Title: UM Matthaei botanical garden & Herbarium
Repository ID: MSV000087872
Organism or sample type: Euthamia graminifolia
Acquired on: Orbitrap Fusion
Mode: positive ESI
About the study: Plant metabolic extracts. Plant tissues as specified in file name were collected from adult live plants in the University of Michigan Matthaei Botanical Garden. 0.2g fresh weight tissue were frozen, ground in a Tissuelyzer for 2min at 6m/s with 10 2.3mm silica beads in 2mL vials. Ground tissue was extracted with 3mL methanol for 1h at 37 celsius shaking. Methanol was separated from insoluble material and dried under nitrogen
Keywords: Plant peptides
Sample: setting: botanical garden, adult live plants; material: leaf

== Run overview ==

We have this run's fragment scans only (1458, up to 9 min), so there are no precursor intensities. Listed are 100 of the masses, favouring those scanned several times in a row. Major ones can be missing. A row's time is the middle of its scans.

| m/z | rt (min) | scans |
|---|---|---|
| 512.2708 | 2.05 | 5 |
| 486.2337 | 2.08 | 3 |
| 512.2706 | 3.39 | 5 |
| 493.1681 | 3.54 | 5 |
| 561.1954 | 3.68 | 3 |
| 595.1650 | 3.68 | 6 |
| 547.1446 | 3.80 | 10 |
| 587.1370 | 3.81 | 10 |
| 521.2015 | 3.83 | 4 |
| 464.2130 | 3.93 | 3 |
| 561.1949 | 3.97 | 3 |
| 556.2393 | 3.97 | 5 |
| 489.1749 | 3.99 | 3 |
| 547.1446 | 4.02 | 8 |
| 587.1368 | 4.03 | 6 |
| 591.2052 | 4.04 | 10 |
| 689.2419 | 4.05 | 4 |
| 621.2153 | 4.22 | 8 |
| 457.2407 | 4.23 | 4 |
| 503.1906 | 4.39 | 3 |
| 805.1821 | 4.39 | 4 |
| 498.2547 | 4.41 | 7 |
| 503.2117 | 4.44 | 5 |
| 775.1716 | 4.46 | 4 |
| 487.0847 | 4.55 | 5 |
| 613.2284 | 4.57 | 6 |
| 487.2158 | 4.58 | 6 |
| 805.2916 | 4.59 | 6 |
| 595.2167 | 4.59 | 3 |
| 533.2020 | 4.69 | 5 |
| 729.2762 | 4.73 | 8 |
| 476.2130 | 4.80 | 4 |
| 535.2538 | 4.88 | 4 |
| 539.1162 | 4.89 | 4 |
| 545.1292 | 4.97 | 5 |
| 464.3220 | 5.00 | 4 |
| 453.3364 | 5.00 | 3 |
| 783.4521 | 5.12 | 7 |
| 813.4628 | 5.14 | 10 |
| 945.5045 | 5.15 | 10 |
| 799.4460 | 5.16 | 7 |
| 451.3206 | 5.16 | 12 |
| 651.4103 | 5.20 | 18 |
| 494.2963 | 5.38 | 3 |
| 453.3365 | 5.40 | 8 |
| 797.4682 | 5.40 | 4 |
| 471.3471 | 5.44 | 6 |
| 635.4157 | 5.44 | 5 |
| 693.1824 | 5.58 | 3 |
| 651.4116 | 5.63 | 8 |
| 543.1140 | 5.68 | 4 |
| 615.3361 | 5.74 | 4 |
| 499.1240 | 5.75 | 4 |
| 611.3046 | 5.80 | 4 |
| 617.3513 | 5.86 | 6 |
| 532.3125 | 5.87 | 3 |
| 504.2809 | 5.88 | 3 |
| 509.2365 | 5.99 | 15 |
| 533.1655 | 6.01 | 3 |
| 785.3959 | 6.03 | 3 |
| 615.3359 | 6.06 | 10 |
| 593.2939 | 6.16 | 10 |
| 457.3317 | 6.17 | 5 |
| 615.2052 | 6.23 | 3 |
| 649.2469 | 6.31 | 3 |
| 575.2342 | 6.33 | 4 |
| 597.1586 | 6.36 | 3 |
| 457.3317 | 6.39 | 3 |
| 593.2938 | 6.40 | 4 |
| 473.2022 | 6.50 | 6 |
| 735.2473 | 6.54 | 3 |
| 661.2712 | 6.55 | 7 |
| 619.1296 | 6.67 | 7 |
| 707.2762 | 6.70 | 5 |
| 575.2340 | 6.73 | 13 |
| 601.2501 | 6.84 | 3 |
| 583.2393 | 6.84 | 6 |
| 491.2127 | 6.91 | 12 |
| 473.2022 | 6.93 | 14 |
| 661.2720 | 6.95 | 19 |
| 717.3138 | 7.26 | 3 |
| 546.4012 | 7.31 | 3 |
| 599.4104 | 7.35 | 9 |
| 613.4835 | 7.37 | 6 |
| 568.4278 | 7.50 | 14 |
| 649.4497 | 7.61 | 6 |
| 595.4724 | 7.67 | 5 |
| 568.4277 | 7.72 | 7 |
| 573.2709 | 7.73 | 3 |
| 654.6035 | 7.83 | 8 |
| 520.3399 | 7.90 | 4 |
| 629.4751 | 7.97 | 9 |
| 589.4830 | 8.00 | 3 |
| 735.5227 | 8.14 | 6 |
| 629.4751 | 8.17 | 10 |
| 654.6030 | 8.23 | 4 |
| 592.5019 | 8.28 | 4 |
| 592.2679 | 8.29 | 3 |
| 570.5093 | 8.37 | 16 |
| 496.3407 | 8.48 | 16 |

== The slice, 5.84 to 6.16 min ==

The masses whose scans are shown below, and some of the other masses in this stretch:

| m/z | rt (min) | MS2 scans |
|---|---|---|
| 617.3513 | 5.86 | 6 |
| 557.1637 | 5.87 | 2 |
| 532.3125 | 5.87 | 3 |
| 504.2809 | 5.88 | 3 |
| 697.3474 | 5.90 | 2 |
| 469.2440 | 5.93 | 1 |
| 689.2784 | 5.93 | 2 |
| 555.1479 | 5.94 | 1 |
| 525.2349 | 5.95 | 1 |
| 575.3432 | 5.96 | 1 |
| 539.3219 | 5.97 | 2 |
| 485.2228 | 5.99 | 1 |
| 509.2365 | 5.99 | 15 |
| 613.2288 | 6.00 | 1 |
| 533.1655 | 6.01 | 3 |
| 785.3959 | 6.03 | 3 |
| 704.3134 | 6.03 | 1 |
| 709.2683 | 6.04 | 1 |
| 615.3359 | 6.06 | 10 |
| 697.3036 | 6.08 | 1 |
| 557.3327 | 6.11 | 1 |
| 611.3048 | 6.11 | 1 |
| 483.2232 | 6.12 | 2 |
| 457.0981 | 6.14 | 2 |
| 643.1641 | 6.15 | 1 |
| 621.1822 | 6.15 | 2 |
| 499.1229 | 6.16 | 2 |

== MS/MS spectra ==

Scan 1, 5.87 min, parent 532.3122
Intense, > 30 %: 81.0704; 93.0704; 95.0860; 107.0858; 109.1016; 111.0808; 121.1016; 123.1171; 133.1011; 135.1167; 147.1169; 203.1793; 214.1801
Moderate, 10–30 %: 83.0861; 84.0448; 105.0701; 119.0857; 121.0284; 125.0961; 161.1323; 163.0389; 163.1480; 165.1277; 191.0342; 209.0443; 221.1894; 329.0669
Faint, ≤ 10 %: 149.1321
Tentative composition C26H46NO10+. This scan alone may not settle the call.
Peak assignments: m/z 221.1894 C15H25O+; m/z 214.1801 C12H24NO2+; m/z 209.0443 C10H9O5+; m/z 203.1793 C15H23+; m/z 191.0342 C10H7O4+; m/z 165.1277 C11H17O+; m/z 163.1480 C12H19+; m/z 161.1323 C12H17+; m/z 149.1321 C11H17+; m/z 147.1169 C11H15+; m/z 135.1167 C10H15+; m/z 133.1011 C10H13+; m/z 125.0961 C8H13O+; m/z 123.1171 C9H15+; m/z 121.1016 C9H13+; m/z 121.0284 C7H5O2+; m/z 119.0857 C9H11+; m/z 111.0808 C7H11O+; m/z 109.1016 C8H13+; m/z 107.0858 C8H11+; m/z 105.0701 C8H9+; m/z 95.0860 C7H11+; m/z 93.0704 C7H9+; m/z 83.0861 C6H11+; m/z 81.0704 C6H9+

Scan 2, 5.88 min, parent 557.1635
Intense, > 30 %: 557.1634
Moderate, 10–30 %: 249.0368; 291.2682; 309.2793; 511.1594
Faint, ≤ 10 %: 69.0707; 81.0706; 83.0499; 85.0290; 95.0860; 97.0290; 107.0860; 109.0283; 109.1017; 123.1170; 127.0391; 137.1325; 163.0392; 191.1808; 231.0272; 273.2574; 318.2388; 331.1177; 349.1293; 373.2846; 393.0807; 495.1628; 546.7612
Tentative composition C26H30NaO12+.
Peak assignments: m/z 557.1634 C26H30NaO12+ (precursor); m/z 511.1594 C25H28NaO10+ loss of CH2O2; m/z 495.1628 C25H28NaO9+ loss of CH2O3; m/z 393.0807 C16H18NaO10+ loss of C10H12O2; m/z 349.1293 C18H21O7+; m/z 331.1177 C18H19O6+; m/z 249.0368 C10H10NaO6+; m/z 231.0272 C10H8NaO5+; m/z 137.1325 C10H17+; m/z 127.0391 C6H7O3+; m/z 123.1170 C9H15+; m/z 109.1017 C8H13+; m/z 109.0283 C6H5O2+; m/z 107.0860 C8H11+; m/z 97.0290 C5H5O2+; m/z 95.0860 C7H11+; m/z 85.0290 C4H5O2+; m/z 83.0499 C5H7O+; m/z 81.0706 C6H9+; m/z 69.0707 C5H9+

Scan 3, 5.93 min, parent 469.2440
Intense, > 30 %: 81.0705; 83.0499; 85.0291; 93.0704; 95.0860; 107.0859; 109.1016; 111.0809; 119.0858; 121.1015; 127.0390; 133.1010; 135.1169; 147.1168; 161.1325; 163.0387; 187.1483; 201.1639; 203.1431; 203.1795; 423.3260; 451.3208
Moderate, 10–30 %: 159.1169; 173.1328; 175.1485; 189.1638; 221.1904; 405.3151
The ion is C24H37O9+.
Peak assignments: m/z 221.1904 C15H25O+; m/z 203.1795 C15H23+; m/z 203.1431 C14H19O+; m/z 201.1639 C15H21+; m/z 189.1638 C14H21+; m/z 187.1483 C14H19+; m/z 175.1485 C13H19+; m/z 173.1328 C13H17+; m/z 161.1325 C12H17+; m/z 159.1169 C12H15+; m/z 147.1168 C11H15+; m/z 135.1169 C10H15+; m/z 133.1010 C10H13+; m/z 127.0390 C6H7O3+; m/z 121.1015 C9H13+; m/z 119.0858 C9H11+; m/z 111.0809 C7H11O+; m/z 109.1016 C8H13+; m/z 107.0859 C8H11+; m/z 95.0860 C7H11+; m/z 93.0704 C7H9+; m/z 85.0291 C4H5O2+; m/z 83.0499 C5H7O+; m/z 81.0705 C6H9+

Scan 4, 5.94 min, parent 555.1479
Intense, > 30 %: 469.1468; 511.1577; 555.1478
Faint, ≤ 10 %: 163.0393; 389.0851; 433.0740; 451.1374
Likely formula C26H28O12 ([M+Na]+, ion C26H28NaO12+).
Peak assignments: m/z 555.1478 C26H28NaO12+ (precursor); m/z 511.1577 C25H28NaO10+ loss of CO2; m/z 469.1468 C23H26NaO9+ loss of C3H2O3; m/z 451.1374 C23H24NaO8+ loss of C3H4O4

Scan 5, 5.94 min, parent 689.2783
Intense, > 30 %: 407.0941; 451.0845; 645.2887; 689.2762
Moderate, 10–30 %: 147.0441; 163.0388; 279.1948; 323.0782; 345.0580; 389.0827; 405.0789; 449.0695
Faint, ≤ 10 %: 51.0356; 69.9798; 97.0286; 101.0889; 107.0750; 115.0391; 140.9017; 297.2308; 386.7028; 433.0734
Likely formula C33H46O14 ([M+Na]+, ion C33H46NaO14+).
Peak assignments: m/z 689.2762 C33H46NaO14+ (precursor); m/z 645.2887 C32H46NaO12+ loss of CO2; m/z 451.0845 C18H20NaO12+; m/z 449.0695 C18H18NaO12+; m/z 433.0734 C18H18NaO11+; m/z 407.0941 C17H20NaO10+; m/z 405.0789 C17H18NaO10+; m/z 345.0580 C15H14NaO8+; m/z 279.1948 C17H27O3+; m/z 147.0441 C9H7O2+; m/z 115.0391 C5H7O3+; m/z 97.0286 C5H5O2+

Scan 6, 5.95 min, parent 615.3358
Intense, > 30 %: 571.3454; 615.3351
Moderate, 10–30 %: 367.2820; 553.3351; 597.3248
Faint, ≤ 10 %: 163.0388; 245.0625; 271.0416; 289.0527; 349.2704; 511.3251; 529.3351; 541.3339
Likely formula C29H52O12 ([M+Na]+, ion C29H52NaO12+).
Peak assignments: m/z 615.3351 C29H52NaO12+ (precursor); m/z 597.3248 C29H50NaO11+ loss of H2O; m/z 571.3454 C28H52NaO10+ loss of CO2; m/z 553.3351 C28H50NaO9+ loss of CH2O3; m/z 529.3351 C26H50NaO9+ loss of C3H2O3; m/z 511.3251 C26H48NaO8+ loss of C3H4O4; m/z 367.2820 C20H40NaO4+; m/z 289.0527 C9H14NaO9+; m/z 245.0625 C8H14NaO7+

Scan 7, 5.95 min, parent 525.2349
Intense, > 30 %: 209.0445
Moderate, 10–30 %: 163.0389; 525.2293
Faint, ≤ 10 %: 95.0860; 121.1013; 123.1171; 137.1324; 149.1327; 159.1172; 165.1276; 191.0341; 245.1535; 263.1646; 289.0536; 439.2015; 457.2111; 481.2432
Tentative formulas, best first: C21H44NaO9P2+ 0.26. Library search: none.

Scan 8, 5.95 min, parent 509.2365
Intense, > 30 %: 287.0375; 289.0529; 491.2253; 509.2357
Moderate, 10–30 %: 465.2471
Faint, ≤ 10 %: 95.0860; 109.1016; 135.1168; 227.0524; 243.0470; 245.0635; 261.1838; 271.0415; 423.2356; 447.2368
Likely formula C24H38O10 ([M+Na]+, ion C24H38NaO10+).
Peak assignments: m/z 509.2357 C24H38NaO10+ (precursor); m/z 491.2253 C24H36NaO9+ loss of H2O; m/z 465.2471 C23H38NaO8+ loss of CO2; m/z 447.2368 C23H36NaO7+ loss of CH2O3; m/z 289.0529 C9H14NaO9+; m/z 287.0375 C9H12NaO9+; m/z 245.0635 C8H14NaO7+; m/z 243.0470 C8H12NaO7+

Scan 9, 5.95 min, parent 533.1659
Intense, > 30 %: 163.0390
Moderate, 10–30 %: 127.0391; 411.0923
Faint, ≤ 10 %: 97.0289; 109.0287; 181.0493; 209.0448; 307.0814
Elutes with scan 4, and the two masses fit one molecule, C26H28O12, as [M+Na]+ there and [M+H]+ here. So this ion is probably C26H29O12+.
Peak assignments: m/z 411.0923 C18H19O11+ loss of C8H10O; m/z 181.0493 C9H9O4+; m/z 127.0391 C6H7O3+; m/z 109.0287 C6H5O2+
Structure candidates for C26H28O12 [M+H]+, most likely first: O=C(O)CC(=O)OCC1OC(OCCc2ccccc2)C(O)C(O)C1OC(=O)C=Cc1ccc(O)c(O)c1 (in silico) 0.11; other 0.89

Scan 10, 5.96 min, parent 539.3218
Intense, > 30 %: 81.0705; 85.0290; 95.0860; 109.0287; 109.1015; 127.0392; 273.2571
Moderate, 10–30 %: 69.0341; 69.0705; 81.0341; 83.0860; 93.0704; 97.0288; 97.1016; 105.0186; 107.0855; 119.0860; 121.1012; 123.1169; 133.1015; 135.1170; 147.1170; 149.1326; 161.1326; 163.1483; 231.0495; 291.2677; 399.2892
The ion is C29H47O9+.
Peak assignments: m/z 399.2892 C26H39O3+ loss of C3H8O6; m/z 291.2677 C20H35O+; m/z 273.2571 C20H33+; m/z 231.0495 C9H11O7+; m/z 163.1483 C12H19+; m/z 161.1326 C12H17+; m/z 149.1326 C11H17+; m/z 147.1170 C11H15+; m/z 135.1170 C10H15+; m/z 133.1015 C10H13+; m/z 127.0392 C6H7O3+; m/z 123.1169 C9H15+; m/z 121.1012 C9H13+; m/z 119.0860 C9H11+; m/z 109.1015 C8H13+; m/z 109.0287 C6H5O2+; m/z 107.0855 C8H11+; m/z 105.0186 C3H5O4+; m/z 97.1016 C7H13+; m/z 97.0288 C5H5O2+; m/z 95.0860 C7H11+; m/z 93.0704 C7H9+; m/z 85.0290 C4H5O2+; m/z 83.0860 C6H11+; m/z 81.0705 C6H9+; m/z 81.0341 C5H5O+; m/z 69.0705 C5H9+; m/z 69.0341 C4H5O+

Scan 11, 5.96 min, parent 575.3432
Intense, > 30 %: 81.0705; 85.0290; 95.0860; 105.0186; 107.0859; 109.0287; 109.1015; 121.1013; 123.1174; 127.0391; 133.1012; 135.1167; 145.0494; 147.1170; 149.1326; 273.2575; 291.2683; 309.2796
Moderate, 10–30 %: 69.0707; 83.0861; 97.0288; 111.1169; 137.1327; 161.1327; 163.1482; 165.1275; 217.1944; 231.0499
Tentative composition C29H51O11+.
Peak assignments: m/z 309.2796 C20H37O2+; m/z 291.2683 C20H35O+; m/z 273.2575 C20H33+; m/z 231.0499 C9H11O7+; m/z 217.1944 C16H25+; m/z 165.1275 C11H17O+; m/z 163.1482 C12H19+; m/z 161.1327 C12H17+; m/z 149.1326 C11H17+; m/z 147.1170 C11H15+; m/z 145.0494 C6H9O4+; m/z 137.1327 C10H17+; m/z 135.1167 C10H15+; m/z 133.1012 C10H13+; m/z 127.0391 C6H7O3+; m/z 123.1174 C9H15+; m/z 121.1013 C9H13+; m/z 111.1169 C8H15+; m/z 109.1015 C8H13+; m/z 109.0287 C6H5O2+; m/z 107.0859 C8H11+; m/z 105.0186 C3H5O4+; m/z 97.0288 C5H5O2+; m/z 95.0860 C7H11+; m/z 85.0290 C4H5O2+; m/z 83.0861 C6H11+; m/z 81.0705 C6H9+; m/z 69.0707 C5H9+

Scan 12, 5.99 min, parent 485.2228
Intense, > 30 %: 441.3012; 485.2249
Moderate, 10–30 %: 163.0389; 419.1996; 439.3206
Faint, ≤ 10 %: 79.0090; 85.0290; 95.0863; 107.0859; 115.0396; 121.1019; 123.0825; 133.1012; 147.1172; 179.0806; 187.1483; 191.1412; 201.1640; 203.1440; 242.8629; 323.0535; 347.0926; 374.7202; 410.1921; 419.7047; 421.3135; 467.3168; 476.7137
Losses from the precursor: C2H5NO2 to 410.1921. Fragments with one fitting formula: 147.1172 C11H15+, 133.1012 C10H13+, 115.0396 C5H7O3+, 107.0859 C8H11+, 85.0290 C4H5O2+. No formula scored well. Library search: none.

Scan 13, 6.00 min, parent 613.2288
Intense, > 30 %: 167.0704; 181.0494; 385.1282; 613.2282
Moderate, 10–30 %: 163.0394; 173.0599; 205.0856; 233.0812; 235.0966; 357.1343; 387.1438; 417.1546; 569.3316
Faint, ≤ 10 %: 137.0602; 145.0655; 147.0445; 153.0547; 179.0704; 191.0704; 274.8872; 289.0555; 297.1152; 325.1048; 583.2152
Tentative composition C32H37O12+. Class: Furanoid lignans.
Peak assignments: m/z 613.2282 C32H37O12+ (precursor); m/z 417.1546 C22H25O8+ loss of C10H12O4; m/z 387.1438 C21H23O7+; m/z 385.1282 C21H21O7+; m/z 357.1343 C20H21O6+; m/z 235.0966 C13H15O4+; m/z 233.0812 C13H13O4+; m/z 205.0856 C12H13O3+; m/z 181.0494 C9H9O4+; m/z 179.0704 C10H11O3+; m/z 173.0599 C11H9O2+; m/z 167.0704 C9H11O3+; m/z 153.0547 C8H9O3+; m/z 147.0445 C9H7O2+

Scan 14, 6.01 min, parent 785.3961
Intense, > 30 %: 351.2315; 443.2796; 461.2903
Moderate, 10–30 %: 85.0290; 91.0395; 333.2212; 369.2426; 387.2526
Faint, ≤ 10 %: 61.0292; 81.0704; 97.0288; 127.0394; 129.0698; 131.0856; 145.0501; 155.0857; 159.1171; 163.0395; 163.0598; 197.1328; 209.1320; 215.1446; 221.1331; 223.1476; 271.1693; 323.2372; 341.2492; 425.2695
Tentative composition C39H61O16+. Class: Steroids and steroid derivatives.
Peak assignments: m/z 461.2903 C27H41O6+; m/z 443.2796 C27H39O5+; m/z 425.2695 C27H37O4+; m/z 387.2526 C24H35O4+; m/z 369.2426 C24H33O3+; m/z 351.2315 C24H31O2+; m/z 333.2212 C24H29O+; m/z 323.2372 C23H31O+; m/z 221.1331 C17H17+; m/z 163.0598 C6H11O5+; m/z 155.0857 C12H11+; m/z 145.0501 C6H9O4+; m/z 131.0856 C10H11+; m/z 127.0394 C6H7O3+; m/z 97.0288 C5H5O2+; m/z 91.0395 C3H7O3+; m/z 85.0290 C4H5O2+; m/z 81.0704 C6H9+; m/z 61.0292 C2H5O2+

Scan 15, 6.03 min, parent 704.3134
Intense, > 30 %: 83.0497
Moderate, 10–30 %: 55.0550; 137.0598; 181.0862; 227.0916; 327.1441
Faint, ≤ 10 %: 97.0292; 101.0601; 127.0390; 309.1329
Tentative composition C32H50NO16+.
Peak assignments: m/z 327.1441 C16H23O7+; m/z 227.0916 C11H15O5+; m/z 181.0862 C10H13O3+; m/z 137.0598 C8H9O2+; m/z 83.0497 C5H7O+; m/z 55.0550 C4H7+

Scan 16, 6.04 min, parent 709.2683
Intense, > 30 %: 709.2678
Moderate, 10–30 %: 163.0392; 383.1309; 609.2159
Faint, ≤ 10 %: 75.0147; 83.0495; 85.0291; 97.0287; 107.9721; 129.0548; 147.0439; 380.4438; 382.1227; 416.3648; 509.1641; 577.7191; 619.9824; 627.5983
Tentative composition C32H46NaO16+.
Peak assignments: m/z 709.2678 C32H46NaO16+ (precursor); m/z 609.2159 C27H38NaO14+ loss of C5H8O2; m/z 509.1641 C22H30NaO12+; m/z 383.1309 C16H24NaO9+; m/z 382.1227 C16H23NaO9+•; m/z 147.0439 C9H7O2+; m/z 129.0548 C6H9O3+; m/z 97.0287 C5H5O2+; m/z 85.0291 C4H5O2+; m/z 83.0495 C5H7O+
Structure candidates for C32H46O16 [M+Na]+, most likely first: COC(=O)C12OCC34C(CC5C(C)C(O)C(OC6OC(CO)C(O)C(O)C6O)CC5(C)C3C(O)C1O)OC(=O)C(OC(=O)C=C(C)C)C24 0.13; other 0.87

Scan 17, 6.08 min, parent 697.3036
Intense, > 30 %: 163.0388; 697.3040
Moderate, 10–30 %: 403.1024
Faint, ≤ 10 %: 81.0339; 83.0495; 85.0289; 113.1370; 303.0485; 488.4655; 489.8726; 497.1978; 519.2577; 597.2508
Fragments with one fitting formula: 85.0289 C4H5O2+, 83.0495 C5H7O+, 81.0339 C5H5O+. No formula scored well. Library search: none.

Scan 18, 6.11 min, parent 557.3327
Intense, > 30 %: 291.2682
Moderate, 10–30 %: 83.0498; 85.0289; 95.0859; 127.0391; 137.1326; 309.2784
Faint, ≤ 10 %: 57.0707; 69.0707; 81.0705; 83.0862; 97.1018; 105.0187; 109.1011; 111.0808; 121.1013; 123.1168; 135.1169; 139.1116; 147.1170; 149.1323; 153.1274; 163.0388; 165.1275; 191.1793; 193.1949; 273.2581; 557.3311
The ion is C29H49O10+. Class: Prenol lipids.
Peak assignments: m/z 557.3311 C29H49O10+ (precursor); m/z 309.2784 C20H37O2+; m/z 291.2682 C20H35O+; m/z 273.2581 C20H33+; m/z 193.1949 C14H25+; m/z 191.1793 C14H23+; m/z 165.1275 C11H17O+; m/z 153.1274 C10H17O+; m/z 149.1323 C11H17+; m/z 147.1170 C11H15+; m/z 139.1116 C9H15O+; m/z 137.1326 C10H17+; m/z 135.1169 C10H15+; m/z 127.0391 C6H7O3+; m/z 123.1168 C9H15+; m/z 121.1013 C9H13+; m/z 111.0808 C7H11O+; m/z 109.1011 C8H13+; m/z 105.0187 C3H5O4+; m/z 95.0859 C7H11+; m/z 85.0289 C4H5O2+; m/z 83.0862 C6H11+; m/z 83.0498 C5H7O+; m/z 81.0705 C6H9+; m/z 69.0707 C5H9+

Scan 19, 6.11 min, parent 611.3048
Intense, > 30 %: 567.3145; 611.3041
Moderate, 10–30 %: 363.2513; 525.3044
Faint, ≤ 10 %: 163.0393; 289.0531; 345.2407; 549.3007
Likely formula C29H48O12 ([M+Na]+, ion C29H48NaO12+).
Peak assignments: m/z 611.3041 C29H48NaO12+ (precursor); m/z 567.3145 C28H48NaO10+ loss of CO2; m/z 525.3044 C26H46NaO9+ loss of C3H2O3; m/z 363.2513 C20H36NaO4+; m/z 345.2407 C20H34NaO3+

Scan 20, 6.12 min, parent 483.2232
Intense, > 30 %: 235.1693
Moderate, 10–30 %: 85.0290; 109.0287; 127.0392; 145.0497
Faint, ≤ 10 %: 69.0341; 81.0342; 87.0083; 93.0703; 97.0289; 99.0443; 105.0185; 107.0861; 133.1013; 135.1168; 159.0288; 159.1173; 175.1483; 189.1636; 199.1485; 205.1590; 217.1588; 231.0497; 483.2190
The ion is C24H35O10+. Class: Prenol lipids.
Peak assignments: m/z 483.2190 C24H35O10+ (precursor); m/z 235.1693 C15H23O2+; m/z 231.0497 C9H11O7+; m/z 217.1588 C15H21O+; m/z 189.1636 C14H21+; m/z 175.1483 C13H19+; m/z 159.0288 C6H7O5+; m/z 145.0497 C6H9O4+; m/z 135.1168 C10H15+; m/z 127.0392 C6H7O3+; m/z 109.0287 C6H5O2+; m/z 105.0185 C3H5O4+; m/z 97.0289 C5H5O2+; m/z 85.0290 C4H5O2+; m/z 81.0342 C5H5O+

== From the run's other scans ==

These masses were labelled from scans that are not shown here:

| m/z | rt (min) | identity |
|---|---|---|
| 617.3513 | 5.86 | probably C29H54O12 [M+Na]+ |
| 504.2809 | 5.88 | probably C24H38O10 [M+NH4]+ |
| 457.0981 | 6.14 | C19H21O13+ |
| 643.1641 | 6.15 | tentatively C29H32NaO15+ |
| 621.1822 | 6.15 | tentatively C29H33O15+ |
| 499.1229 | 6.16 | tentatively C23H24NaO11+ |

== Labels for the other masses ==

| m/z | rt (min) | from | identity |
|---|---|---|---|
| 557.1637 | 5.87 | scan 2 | tentatively C26H30NaO12+ |
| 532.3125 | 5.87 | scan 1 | tentatively C26H46NO10+ |
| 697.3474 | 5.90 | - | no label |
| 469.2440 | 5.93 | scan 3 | C24H37O9+ |
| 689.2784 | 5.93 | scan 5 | probably C33H46O14 [M+Na]+ |
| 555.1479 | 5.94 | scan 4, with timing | probably [M+Na]+ of the molecule that gives 533.1655 (C26H28O12) |
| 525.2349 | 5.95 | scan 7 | no label |
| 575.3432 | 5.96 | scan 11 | tentatively C29H51O11+ |
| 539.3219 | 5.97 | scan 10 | C29H47O9+ |
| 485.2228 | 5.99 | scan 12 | no label |
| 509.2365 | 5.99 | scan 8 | probably C24H38O10 [M+Na]+ |
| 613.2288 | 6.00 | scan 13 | tentatively C32H37O12+ |
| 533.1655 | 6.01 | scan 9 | probably C26H28O12 [M+H]+ |
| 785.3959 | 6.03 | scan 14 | tentatively C39H61O16+ |
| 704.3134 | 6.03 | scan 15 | tentatively C32H50NO16+ |
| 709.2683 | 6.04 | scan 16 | tentatively C32H46NaO16+ |
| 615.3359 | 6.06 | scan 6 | probably C29H52O12 [M+Na]+ |
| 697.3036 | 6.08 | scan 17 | no label |
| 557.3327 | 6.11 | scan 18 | C29H49O10+ |
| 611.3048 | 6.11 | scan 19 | probably C29H48O12 [M+Na]+ |
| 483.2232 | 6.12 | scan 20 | C24H35O10+ |

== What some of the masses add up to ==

- At 6.01 min, 2 masses probably come from one molecule, C26H28O12: 533.1655 [M+H]+ and 555.1479 [M+Na]+.